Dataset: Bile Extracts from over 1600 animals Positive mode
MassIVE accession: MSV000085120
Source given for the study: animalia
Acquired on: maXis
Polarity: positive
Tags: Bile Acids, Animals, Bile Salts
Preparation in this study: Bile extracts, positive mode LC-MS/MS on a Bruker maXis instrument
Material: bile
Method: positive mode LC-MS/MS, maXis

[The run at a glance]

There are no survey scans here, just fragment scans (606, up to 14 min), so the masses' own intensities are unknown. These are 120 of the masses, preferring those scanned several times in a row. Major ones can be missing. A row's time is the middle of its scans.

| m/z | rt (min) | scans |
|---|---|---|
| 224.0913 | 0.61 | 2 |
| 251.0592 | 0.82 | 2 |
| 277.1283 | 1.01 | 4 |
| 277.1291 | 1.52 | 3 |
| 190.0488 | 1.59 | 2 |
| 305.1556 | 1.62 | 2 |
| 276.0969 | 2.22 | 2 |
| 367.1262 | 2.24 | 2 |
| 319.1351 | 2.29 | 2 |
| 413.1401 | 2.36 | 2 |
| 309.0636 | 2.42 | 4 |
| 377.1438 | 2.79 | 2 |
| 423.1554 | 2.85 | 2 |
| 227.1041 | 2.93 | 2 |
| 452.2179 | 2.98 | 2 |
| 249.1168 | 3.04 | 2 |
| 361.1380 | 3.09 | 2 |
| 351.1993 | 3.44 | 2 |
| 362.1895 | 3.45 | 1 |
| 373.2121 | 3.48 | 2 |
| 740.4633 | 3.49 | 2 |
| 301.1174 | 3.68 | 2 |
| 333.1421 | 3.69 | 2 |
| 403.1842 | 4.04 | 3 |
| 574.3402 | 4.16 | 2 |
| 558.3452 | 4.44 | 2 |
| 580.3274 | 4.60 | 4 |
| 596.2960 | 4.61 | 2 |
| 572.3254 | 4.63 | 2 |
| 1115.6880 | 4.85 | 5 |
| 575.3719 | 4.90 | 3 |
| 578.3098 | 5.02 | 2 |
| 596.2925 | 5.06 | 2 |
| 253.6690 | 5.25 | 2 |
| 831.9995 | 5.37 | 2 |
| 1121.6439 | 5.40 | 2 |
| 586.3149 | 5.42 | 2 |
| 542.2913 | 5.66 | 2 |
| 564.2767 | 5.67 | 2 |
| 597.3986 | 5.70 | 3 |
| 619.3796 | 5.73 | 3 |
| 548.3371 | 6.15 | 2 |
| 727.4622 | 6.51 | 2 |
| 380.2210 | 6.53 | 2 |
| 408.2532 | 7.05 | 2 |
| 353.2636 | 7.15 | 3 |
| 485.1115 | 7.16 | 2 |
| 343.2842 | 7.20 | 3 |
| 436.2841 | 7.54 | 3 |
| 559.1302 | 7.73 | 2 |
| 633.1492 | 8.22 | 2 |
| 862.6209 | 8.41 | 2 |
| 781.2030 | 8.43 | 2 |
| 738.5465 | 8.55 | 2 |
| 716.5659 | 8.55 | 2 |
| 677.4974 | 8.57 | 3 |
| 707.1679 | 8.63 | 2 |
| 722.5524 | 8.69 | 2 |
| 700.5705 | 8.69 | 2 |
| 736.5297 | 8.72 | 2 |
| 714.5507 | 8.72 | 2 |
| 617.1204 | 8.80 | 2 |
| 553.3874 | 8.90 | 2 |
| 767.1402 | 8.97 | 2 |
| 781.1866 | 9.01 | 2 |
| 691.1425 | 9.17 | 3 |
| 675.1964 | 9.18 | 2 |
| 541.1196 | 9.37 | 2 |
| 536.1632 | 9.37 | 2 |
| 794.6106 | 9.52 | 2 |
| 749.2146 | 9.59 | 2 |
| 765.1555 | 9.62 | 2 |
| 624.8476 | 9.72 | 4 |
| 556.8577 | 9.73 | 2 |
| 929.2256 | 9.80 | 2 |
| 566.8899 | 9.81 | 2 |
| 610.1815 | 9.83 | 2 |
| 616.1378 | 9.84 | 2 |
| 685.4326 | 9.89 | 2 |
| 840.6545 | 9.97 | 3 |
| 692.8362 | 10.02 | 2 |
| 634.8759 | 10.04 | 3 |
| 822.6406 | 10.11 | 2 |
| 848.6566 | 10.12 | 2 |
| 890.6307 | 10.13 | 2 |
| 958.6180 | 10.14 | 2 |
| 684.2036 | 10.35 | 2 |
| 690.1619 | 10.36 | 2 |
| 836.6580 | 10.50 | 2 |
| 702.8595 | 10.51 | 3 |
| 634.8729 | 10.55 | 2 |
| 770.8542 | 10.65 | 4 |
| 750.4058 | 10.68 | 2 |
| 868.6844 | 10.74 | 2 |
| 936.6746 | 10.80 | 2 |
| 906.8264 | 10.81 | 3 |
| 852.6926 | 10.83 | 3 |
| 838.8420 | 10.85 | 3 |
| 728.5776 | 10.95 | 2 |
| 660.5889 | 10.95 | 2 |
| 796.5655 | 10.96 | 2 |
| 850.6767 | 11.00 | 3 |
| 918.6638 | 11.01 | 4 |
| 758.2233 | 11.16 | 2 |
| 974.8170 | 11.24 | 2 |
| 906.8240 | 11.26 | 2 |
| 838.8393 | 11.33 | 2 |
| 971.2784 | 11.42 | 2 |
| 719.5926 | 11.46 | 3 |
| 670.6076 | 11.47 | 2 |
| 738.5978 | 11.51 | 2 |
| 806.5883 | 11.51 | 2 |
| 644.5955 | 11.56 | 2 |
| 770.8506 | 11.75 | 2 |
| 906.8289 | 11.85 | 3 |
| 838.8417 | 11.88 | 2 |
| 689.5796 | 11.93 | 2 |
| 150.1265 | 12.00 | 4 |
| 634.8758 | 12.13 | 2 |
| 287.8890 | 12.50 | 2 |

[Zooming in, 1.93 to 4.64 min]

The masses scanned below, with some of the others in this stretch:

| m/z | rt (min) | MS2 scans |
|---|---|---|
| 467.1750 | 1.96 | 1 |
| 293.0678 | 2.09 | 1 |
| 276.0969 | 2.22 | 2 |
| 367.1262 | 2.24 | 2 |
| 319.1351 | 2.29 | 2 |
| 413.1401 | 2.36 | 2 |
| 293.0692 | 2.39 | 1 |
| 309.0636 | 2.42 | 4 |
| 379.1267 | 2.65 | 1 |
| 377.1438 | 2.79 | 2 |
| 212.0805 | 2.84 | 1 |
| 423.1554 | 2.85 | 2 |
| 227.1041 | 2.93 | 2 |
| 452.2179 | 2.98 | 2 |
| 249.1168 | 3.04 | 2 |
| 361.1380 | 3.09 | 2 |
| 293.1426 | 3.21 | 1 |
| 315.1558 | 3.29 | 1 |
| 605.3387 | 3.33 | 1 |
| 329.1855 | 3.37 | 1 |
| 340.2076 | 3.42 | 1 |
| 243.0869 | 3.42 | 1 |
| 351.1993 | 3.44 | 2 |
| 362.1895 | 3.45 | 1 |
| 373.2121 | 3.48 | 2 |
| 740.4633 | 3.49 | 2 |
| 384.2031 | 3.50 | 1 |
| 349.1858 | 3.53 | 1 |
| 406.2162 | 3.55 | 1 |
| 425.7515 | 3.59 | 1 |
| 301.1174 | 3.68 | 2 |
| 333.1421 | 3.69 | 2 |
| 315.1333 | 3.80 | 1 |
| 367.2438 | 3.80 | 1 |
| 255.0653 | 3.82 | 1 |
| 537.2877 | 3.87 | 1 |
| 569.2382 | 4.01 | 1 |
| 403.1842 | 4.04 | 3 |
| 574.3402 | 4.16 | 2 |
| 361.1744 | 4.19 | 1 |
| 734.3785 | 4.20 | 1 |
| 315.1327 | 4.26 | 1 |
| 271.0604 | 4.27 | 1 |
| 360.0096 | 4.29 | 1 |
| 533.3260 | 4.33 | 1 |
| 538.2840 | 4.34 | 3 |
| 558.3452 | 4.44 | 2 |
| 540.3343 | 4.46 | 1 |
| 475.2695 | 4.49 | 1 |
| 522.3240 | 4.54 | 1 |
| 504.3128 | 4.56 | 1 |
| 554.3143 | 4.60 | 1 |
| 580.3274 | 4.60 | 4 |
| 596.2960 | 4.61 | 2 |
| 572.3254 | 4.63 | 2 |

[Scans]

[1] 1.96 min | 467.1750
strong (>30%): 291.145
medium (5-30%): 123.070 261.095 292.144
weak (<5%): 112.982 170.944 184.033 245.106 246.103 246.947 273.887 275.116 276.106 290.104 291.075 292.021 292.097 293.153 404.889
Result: Likely formula C20H26N4O9 ([M+H]+, ion C20H27N4O9+). Class: Organooxygen compounds.
Peaks: 291.075 C17H11N2O3+; 291.145 C14H19N4O3+ (C6H8O6 lost); 292.144 C18H18N3O+

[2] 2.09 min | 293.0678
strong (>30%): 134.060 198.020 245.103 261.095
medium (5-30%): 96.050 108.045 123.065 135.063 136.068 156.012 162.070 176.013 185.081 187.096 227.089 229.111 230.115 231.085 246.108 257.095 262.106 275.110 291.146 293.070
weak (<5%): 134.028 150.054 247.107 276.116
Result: C12H12N4O3S, seen as [M+H]+; assigned to N4-Acetylsulfadiazine, CC(=O)Nc1ccc(S(=O)(=O)Nc2ncccn2)cc1. Class: Benzene and substituted derivatives.
Structure candidates for C12H12N4O3S [M+H]+, most likely first: N4-Acetylsulfadiazine, CC(=O)Nc1ccc(S(=O)(=O)Nc2ncccn2)cc1 0.96; none of these 0.04
Peaks: 108.045 C6H6NO+ (C6H7N3O2S lost); 123.065 C5H7N4+ (C7H6O3S lost); 134.028 C4H8NO2S+ (C8H5N3O lost); 134.060 C8H8NO+ (C4H5N3O2S lost); 150.054 C8H8NO2+ (C4H5N3OS lost); 156.012 C6H6NO2S+ (C6H7N3O lost); 185.081 C10H9N4+ (C2H4O3S lost); 187.096 C10H11N4+ (C2H2O3S lost); 198.020 C8H8NO3S+ (C4H5N3 lost); 231.085 C11H11N4O2+ (CH2OS lost); 245.103 C12H13N4O2+ (OS lost); 261.095 C12H13N4O3+ (S lost); 293.070 C12H13N4O3S+ (precursor)

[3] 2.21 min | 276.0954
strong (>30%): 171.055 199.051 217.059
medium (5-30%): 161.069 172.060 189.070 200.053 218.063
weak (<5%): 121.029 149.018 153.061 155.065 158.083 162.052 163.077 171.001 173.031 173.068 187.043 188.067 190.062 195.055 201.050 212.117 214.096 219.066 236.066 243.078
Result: Likely formula C13H13N3O4 ([M+H]+, ion C13H14N3O4+).
Structure candidates for C13H13N3O4 [M+H]+, most likely first: CC(=O)NC(Cc1nc2ccccc2[nH]c1=O)C(=O)O (in silico) 0.07; CC(=O)NC(Cc1c[nH]c2c1C=CC(=N)C2=O)C(=O)O (in silico) 0.03; none of these 0.90
Peaks: 161.069 C9H9N2O+ (C4H5NO3 lost); 171.055 C10H7N2O+ (C3H7NO3 lost); 217.059 C11H9N2O3+ (C2H5NO lost)

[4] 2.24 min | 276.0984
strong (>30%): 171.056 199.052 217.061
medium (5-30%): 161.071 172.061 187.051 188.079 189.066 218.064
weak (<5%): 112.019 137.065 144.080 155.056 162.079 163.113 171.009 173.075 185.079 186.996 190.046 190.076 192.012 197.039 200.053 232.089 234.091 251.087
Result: Likely formula C13H13N3O4 ([M+H]+, ion C13H14N3O4+).
Structure candidates for C13H13N3O4 [M+H]+, most likely first: CC(=O)NC(Cc1nc2ccccc2[nH]c1=O)C(=O)O (in silico) 0.07; CC(=O)NC(Cc1c[nH]c2c1C=CC(=N)C2=O)C(=O)O (in silico) 0.03; none of these 0.90
Peaks: 144.080 C10H10N+ (C3H4N2O4 lost); 161.071 C9H9N2O+ (C4H5NO3 lost); 171.056 C10H7N2O+ (C3H7NO3 lost); 188.079 C10H10N3O+ (C3H4O3 lost); 189.066 C10H9N2O2+ (C3H5NO2 lost); 217.061 C11H9N2O3+ (C2H5NO lost)

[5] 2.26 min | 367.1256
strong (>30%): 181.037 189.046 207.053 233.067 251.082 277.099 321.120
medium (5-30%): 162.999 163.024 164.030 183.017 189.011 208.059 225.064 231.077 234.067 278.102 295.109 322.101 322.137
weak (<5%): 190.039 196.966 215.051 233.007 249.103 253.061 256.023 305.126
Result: Neutral losses: CH3NO to 322.101, CH2O2 to 321.120.

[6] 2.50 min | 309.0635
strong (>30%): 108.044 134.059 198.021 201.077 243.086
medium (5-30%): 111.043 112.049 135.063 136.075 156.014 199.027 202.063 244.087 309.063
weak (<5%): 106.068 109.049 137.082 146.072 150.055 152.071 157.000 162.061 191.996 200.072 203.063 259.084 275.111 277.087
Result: Likely formula C12H12N4O4S ([M+H]+, ion C12H13N4O4S+). Class: Benzene and substituted derivatives.
Structure candidates for C12H12N4O4S [M+H]+, most likely first: N-[4-[(6-oxo-1H-pyrimidin-4-yl)sulfamoyl]phenyl]acetamide, CC(=O)Nc1ccc(S(=O)(=O)Nc2cc(=O)[nH]cn2)cc1 0.23; N-[4-[(5-hydroxypyrimidin-2-yl)sulfamoyl]phenyl]acetamide, CC(=O)Nc1ccc(S(=O)(=O)Nc2ncc(O)cn2)cc1 0.19; N-[4-[(2-oxo-1H-pyrimidin-6-yl)sulfamoyl]phenyl]acetamide, CC(=O)Nc1ccc(S(=O)(=O)Nc2ccnc(=O)[nH]2)cc1 0.18; none of these 0.40
Peaks: 108.044 C6H6NO+; 111.043 C6H7O2+ (C6H6N4O2S lost); 112.049 C4H6N3O+ (C8H7NO3S lost); 134.059 C8H8NO+ (C4H5N3O3S lost); 136.075 C8H10NO+ (C4H3N3O3S lost); 150.055 C8H8NO2+ (C4H5N3O2S lost); 198.021 C8H8NO3S+ (C4H5N3O lost); 201.077 C10H9N4O+ (C2H4O3S lost); 243.086 C12H11N4O2+ (H2O2S lost); 309.063 C12H13N4O4S+ (precursor)

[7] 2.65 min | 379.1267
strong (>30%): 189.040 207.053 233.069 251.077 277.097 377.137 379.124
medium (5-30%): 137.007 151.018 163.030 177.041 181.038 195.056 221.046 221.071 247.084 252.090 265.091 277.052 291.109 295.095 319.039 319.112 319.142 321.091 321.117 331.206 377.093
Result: Neutral losses: C5H8O4 to 247.084, C6H10O4 to 233.069.

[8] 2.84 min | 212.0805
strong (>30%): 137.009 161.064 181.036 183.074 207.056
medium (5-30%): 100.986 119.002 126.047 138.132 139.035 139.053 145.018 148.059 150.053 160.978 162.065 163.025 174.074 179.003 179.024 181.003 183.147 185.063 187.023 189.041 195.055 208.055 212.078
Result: Neutral losses: NH3 to 195.055, CH5N to 181.036.

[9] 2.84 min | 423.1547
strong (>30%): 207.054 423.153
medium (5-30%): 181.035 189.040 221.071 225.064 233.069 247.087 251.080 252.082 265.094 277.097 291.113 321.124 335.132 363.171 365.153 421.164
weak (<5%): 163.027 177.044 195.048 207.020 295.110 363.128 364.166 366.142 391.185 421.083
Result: Neutral losses: C5H8O4 to 291.113, C6H10O4 to 277.097.

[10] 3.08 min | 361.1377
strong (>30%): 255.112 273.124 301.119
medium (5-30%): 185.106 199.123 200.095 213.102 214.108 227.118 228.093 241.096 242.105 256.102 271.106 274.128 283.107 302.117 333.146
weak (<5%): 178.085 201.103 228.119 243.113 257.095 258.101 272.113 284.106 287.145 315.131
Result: Likely formula C18H20N2O6 ([M+H]+, ion C18H21N2O6+).
Structure candidates for C18H20N2O6 [M+H]+, most likely first: CC1=C(CCC(=O)O)C(=Cc2[nH]c(C=O)c(C)c2CCC(=O)O)NC1=O (in silico) 0.09; Cc1c(-c2[nH]c(C=O)c(CCC(=O)O)c2C)[nH]c(C=O)c1CCC(=O)O (in silico) 0.03; Cc1c(C=O)[nH]c(-c2[nH]c(C=O)c(C)c2CCC(=O)O)c1CCC(=O)O (in silico) 0.03; none of these 0.85
Peaks: 185.106 C12H13N2+ (C6H8O6 lost); 199.123 C13H15N2+ (C5H6O6 lost); 213.102 C13H13N2O+ (C5H8O5 lost); 214.108 C10H16NO4+ (C8H5NO2 lost); 227.118 C14H15N2O+ (C4H6O5 lost); 241.096 C14H13N2O2+ (C4H8O4 lost); 243.113 C14H15N2O2+ (C4H6O4 lost); 255.112 C15H15N2O2+ (C3H6O4 lost); 271.106 C15H15N2O3+ (C3H6O3 lost); 273.124 C15H17N2O3+ (C3H4O3 lost); 283.107 C16H15N2O3+ (C2H6O3 lost); 301.119 C16H17N2O4+ (C2H4O2 lost)

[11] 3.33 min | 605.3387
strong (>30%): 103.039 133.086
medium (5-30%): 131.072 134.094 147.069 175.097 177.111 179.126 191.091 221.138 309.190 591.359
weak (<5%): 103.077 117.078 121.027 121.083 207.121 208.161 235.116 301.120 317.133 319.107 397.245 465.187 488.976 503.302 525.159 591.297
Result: Best ion formula, uncertain: C26H53O15+.
Peaks: 103.039 C4H7O3+; 133.086 C6H13O3+; 175.097 C8H15O4+; 177.111 C8H17O4+; 179.126 C8H19O4+; 191.091 C8H15O5+; 207.121 C9H19O5+; 221.138 C10H21O5+; 309.190 C14H29O7+

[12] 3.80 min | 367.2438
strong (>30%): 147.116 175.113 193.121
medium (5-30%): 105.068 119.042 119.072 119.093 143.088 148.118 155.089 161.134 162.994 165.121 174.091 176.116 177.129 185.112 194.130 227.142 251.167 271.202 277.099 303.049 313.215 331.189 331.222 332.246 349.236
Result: Neutral losses: 2 H2O to 331.222. Fragments with one fitting formula: 147.116 C11H15+.

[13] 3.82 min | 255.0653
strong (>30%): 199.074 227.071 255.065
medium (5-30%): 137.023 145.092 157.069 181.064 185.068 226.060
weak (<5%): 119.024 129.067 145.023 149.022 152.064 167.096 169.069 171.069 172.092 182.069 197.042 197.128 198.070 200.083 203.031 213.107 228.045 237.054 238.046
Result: Composition C15H11O4+; not identified further.
Structure candidates for C15H10O4 [M+H]+, most likely first: Hispidol, O=C1C(=Cc2ccc(O)cc2)Oc2cc(O)ccc21 0.26; Daidzein, O=c1c(-c2ccc(O)cc2)coc2cc(O)ccc12 0.04; 8,4'-Dihydroxyisoflavone, O=c1c(-c2ccc(O)cc2)coc2c(O)cccc12 0.03; none of these 0.67
Peaks: 137.023 C7H5O3+ (C8H6O lost); 149.022 C8H5O3+ (C7H6O lost); 181.064 C13H9O+ (C2H2O3 lost); 199.074 C13H11O2+ (C2O2 lost); 203.031 C11H7O4+ (C4H4 lost); 227.071 C14H11O3+ (CO lost); 237.054 C15H9O3+ (H2O lost); 255.065 C15H11O4+ (precursor)

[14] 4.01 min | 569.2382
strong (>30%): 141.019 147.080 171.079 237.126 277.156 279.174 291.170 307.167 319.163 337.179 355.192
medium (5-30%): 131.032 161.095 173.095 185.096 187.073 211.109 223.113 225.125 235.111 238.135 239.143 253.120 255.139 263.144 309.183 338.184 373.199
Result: Likely formula C28H37FO11 ([M+H]+, ion C28H38FO11+).
Structure candidates for C28H37FO11 [M+H]+, most likely first: CC1CC2C3CCC4=CC(=O)C=CC4(C)C3(F)C(O)CC2(C)C1(O)C(=O)COC1OC(C(=O)O)C(O)C(O)C1O 0.40; CC1CC2C3CCC4=CC(=O)C=CC4(C)C3(F)C(O)CC2(C)C1(O)C(=O)COC(=O)C1OC(O)C(O)C(O)C1O 0.08; CC1CC2C3CCC4=CC(=O)C=CC4(C)C3(F)C(O)CC2(C)C1(OC1OC(C(=O)O)C(O)C(O)C1O)C(=O)CO 0.04; none of these 0.48
Peaks: 131.032 C5H7O4+; 187.073 C12H11O2+; 211.109 C15H15O+; 223.113 C13H16FO2+; 255.139 C14H20FO3+; 263.144 C16H20FO2+; 291.170 C21H23O+

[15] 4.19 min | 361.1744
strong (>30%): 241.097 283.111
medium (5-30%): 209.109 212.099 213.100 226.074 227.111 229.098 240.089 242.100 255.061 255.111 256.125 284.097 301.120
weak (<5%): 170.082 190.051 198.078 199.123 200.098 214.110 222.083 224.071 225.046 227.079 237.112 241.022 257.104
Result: Likely formula C19H24N2O5 ([M+H]+, ion C19H25N2O5+).
Peaks: 213.100 C13H13N2O+ (C6H12O4 lost); 241.097 C14H13N2O2+ (C5H12O3 lost); 255.111 C15H15N2O2+ (C4H10O3 lost); 257.104 C18H13N2+

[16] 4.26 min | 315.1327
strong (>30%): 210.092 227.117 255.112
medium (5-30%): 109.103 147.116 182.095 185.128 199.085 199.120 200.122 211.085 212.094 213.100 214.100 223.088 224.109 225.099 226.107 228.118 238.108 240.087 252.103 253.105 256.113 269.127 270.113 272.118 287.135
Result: Likely formula C17H18N2O4 ([M+H]+, ion C17H19N2O4+).
Peaks: 147.116 C11H15+ (C6H4N2O4 lost); 182.095 C13H12N+ (C4H7NO4 lost); 199.085 C12H11N2O+ (C5H8O3 lost); 199.120 C13H15N2+ (C4H4O4 lost); 210.092 C14H12NO+ (C3H7NO3 lost); 211.085 C13H11N2O+ (C4H8O3 lost); 213.100 C13H13N2O+ (C4H6O3 lost); 225.099 C14H13N2O+ (C3H6O3 lost); 226.107 C11H16NO4+ (C6H3N lost); 227.117 C14H15N2O+ (C3H4O3 lost); 238.108 C12H16NO4+ (C5H3N lost); 255.112 C15H15N2O2+ (C2H4O2 lost); 269.127 C16H17N2O2+ (CH2O2 lost); 270.113 C16H16NO3+ (CH3NO lost); 287.135 C16H19N2O3+ (CO lost)

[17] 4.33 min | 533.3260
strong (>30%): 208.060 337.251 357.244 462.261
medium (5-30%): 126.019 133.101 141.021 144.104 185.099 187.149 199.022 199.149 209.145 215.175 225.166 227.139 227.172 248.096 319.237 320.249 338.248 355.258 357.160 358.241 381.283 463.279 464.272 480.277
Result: [M+NH4]+ of C26H45NO7S; probably Taurocholic acid, CC(CCC(=O)NCCS(=O)(=O)O)C1CCC2C3C(O)CC4CC(O)CCC4(C)C3CC(O)C12C or a near isomer. Class: Steroids and steroid derivatives.
Structure candidates for C26H45NO7S [M+NH4]+, most likely first: CC(CCC(=O)NCCS(=O)(=O)O)C1CCC2C3(O)CCC4CC(O)CCC4(C)C3CC(O)C12C 0.07; Taurocholic acid, CC(CCC(=O)NCCS(=O)(=O)O)C1CCC2C3C(O)CC4CC(O)CCC4(C)C3CC(O)C12C 0.07; CC(CCC(=O)NCCS(=O)(=O)O)C1CCC2C3CC(O)C4CC(O)CCC4(C)C3CC(O)C12C 0.03; none of these 0.83
Peaks: 126.019 C5H4NO3+; 133.101 C10H13+; 141.021 C3H9O4S+; 185.099 C10H17OS+; 187.149 C11H23S+; 199.022 C8H7O6+; 199.149 C12H23S+; 208.060 C10H10NO4+; 215.175 C11H23N2O2+; 225.166 C14H25S+; 227.139 C11H19N2O3+; 227.172 C12H23N2O2+; 357.244 C20H37O3S+ (C6H12N2O4 lost); 358.241 C19H36NO3S+ (C7H13NO4 lost); 463.279 C22H43N2O6S+ (C4H6O lost); 480.277 C26H42NO5S+ (2 H2O + NH3 lost)

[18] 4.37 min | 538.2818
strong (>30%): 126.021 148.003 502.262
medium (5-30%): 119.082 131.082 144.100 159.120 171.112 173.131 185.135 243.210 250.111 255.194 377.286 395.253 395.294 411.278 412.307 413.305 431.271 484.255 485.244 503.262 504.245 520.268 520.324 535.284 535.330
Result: Elutes with scan 17, and together they fit one molecule, C26H45NO7S, as [M+NH4]+ there and [M+Na]+ here. That would make the ion C26H45NNaO7S+.
Peaks: 126.021 C2H8NO3S+; 144.100 C7H14NO2+; 159.120 C9H19S+; 173.131 C13H17+; 185.135 C11H21S+; 250.111 C10H20NO4S+; 255.194 C15H27O3+; 412.307 C23H42NO5+ (C3H3NaO2S lost); 413.305 C24H45O3S+ (C2NNaO4 lost); 431.271 C24H40NaO5+ (C2H5NO2S lost); 520.268 C26H43NNaO6S+ (H2O lost)

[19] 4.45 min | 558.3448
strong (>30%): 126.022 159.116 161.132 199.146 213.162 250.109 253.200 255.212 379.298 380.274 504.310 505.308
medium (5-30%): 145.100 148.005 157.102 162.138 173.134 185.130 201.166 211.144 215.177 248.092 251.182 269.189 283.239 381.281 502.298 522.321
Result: Tentatively CC(CCCC(C)C1CCC2C3C(O)CC4CC(O)CCC4(C)C3CC(O)C12C)C(=O)NCCS(=O)(=O)O or a related isomer (C29H51NO7S, [M+H]+).
Peaks: 126.022 C2H8NO3S+; 145.100 C11H13+; 148.005 C4H6NO3S+; 157.102 C9H17S+; 159.116 C12H15+; 161.132 C12H17+; 173.134 C10H21S+; 185.130 C14H17+; 199.146 C15H19+; 201.166 C12H25S+; 213.162 C16H21+; 215.177 C16H23+; 250.109 C10H20NO4S+; 255.212 C16H31S+; 269.189 C19H25O+; 283.239 C21H31+; 504.310 C29H46NO4S+ (3 H2O lost); 522.321 C29H48NO5S+ (2 H2O lost)

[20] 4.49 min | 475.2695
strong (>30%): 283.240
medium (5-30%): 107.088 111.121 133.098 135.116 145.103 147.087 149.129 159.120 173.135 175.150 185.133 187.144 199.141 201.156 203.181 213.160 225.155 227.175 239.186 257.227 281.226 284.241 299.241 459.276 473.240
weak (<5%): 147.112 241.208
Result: Best ion formula, uncertain: C24H43O7S+.
Peaks: 135.116 C10H15+; 145.103 C8H17S+; 159.120 C9H19S+; 173.135 C10H21S+; 175.150 C10H23S+; 203.181 C12H27S+; 283.240 C21H31+; 299.241 C18H35OS+ (C6H8O6 lost)

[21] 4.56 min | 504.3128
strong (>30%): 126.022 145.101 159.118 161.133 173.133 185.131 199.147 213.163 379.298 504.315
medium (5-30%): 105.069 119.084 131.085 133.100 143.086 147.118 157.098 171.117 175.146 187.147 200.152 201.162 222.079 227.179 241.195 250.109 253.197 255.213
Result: Best ion formula, uncertain: C29H46NO4S+.
Peaks: 105.069 C8H9+; 119.084 C9H11+; 126.022 C2H8NO3S+; 131.085 C10H11+; 133.100 C10H13+; 143.086 C8H15S+; 145.101 C11H13+; 147.118 C8H19S+; 159.118 C9H19S+; 161.133 C12H17+; 171.117 C13H15+; 173.133 C10H21S+; 175.146 C13H19+; 185.131 C14H17+; 187.147 C14H19+; 199.147 C15H19+; 201.162 C15H21+; 213.163 C16H21+; 222.079 C8H16NO4S+; 227.179 C17H23+; 241.195 C18H25+; 250.109 C10H20NO4S+; 253.197 C16H29S+; 255.213 C16H31S+; 504.315 C29H46NO4S+ (precursor)

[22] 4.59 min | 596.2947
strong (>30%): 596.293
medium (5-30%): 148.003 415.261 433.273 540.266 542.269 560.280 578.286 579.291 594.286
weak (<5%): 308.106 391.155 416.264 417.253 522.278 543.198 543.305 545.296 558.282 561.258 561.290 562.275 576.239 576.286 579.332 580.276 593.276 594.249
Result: Neutral losses: H2O to 578.286, HF to 576.286, H2O + NH3 to 561.258.

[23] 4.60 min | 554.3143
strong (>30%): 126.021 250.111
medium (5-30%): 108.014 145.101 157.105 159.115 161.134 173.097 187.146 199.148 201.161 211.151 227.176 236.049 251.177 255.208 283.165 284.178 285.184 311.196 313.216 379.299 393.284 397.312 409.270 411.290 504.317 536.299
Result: Best ion formula, uncertain: C29H48NO7S+.
Peaks: 126.021 C2H8NO3S+; 145.101 C11H13+; 159.115 C12H15+; 161.134 C9H21S+; 173.097 C9H17OS+; 187.146 C14H19+; 199.148 C15H19+; 201.161 C15H21+; 211.151 C13H23S+; 227.176 C17H23+; 250.111 C10H20NO4S+; 251.177 C19H23+; 255.208 C19H27+; 283.165 C19H23O2+; 285.184 C19H25O2+; 311.196 C21H27O2+; 397.312 C24H45O2S+ (C5H3NO5 lost); 409.270 C27H37O3+; 536.299 C29H46NO6S+ (H2O lost)

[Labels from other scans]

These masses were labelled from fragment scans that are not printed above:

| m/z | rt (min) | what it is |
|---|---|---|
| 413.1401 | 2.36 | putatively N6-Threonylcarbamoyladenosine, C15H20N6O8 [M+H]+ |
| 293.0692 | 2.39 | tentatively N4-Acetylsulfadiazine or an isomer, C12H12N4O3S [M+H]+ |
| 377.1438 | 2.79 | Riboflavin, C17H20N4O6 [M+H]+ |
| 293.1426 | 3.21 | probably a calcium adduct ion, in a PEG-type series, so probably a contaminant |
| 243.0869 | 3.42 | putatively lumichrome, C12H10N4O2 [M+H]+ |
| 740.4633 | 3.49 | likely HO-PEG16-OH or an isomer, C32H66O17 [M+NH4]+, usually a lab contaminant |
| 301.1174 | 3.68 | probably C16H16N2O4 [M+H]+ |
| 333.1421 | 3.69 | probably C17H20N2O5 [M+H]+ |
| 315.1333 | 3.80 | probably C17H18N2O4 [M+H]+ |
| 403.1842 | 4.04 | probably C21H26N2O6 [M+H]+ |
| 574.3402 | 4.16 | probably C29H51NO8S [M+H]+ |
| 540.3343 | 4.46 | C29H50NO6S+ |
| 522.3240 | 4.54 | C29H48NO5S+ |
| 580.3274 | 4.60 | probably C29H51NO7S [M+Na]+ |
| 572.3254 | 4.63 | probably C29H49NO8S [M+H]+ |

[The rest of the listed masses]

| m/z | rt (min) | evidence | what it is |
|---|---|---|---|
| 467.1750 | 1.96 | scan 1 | probably C20H26N4O9 [M+H]+ |
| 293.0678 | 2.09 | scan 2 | N4-Acetylsulfadiazine, C12H12N4O3S [M+H]+ |
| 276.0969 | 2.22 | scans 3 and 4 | probably C13H13N3O4 [M+H]+ |
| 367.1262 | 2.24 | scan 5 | unknown |
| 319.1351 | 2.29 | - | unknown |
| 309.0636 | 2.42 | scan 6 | probably C12H12N4O4S [M+H]+ |
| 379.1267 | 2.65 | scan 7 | unknown |
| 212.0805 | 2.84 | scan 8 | unknown |
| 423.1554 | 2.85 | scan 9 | unknown |
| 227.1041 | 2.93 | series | probably a PEG-type polymer or detergent, one of a series 44.026 Da apart in neutral mass |
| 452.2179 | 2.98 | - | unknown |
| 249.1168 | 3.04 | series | probably a PEG-type polymer or detergent, one of a series 44.026 Da apart in neutral mass |
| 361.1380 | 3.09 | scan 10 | probably C18H20N2O6 [M+H]+ |
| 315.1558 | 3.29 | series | probably a PEG-type polymer or detergent, one of a series 44.026 Da apart in neutral mass |
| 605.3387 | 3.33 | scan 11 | tentatively C26H53O15+ |
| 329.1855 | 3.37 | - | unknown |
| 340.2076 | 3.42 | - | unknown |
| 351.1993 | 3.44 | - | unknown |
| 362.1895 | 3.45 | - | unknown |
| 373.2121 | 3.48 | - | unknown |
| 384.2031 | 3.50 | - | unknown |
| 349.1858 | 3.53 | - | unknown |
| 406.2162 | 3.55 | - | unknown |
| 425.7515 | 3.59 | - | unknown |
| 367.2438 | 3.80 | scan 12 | unknown |
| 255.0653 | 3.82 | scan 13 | C15H11O4+ |
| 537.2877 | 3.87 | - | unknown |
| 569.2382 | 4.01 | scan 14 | probably C28H37FO11 [M+H]+ |
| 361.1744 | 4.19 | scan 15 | probably C19H24N2O5 [M+H]+ |
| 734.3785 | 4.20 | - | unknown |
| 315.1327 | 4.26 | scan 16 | probably C17H18N2O4 [M+H]+ |
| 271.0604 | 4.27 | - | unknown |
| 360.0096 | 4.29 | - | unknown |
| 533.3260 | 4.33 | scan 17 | likely Taurocholic acid or an isomer, C26H45NO7S [M+NH4]+ |
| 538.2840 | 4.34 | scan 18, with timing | probably [M+Na]+ of the molecule that gives 533.3260 (likely Taurocholic acid or an isomer) |
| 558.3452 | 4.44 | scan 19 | tentatively CC(CCCC(C)C1CCC2C3C(O)CC4CC(O)CCC4(C)C3CC(O)C12C)C(=O)NCCS(=O)(=O)O or an isomer, C29H51NO7S [M+H]+ |
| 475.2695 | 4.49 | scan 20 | tentatively C24H43O7S+ |
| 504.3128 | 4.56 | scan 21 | tentatively C29H46NO4S+ |
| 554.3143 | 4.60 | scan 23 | tentatively C29H48NO7S+ |
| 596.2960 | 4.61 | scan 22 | unknown |

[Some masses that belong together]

- At 4.33 min, 2 masses probably come from one molecule, likely Taurocholic acid or an isomer (C26H45NO7S): 533.3260 [M+NH4]+ and 538.2840 [M+Na]+.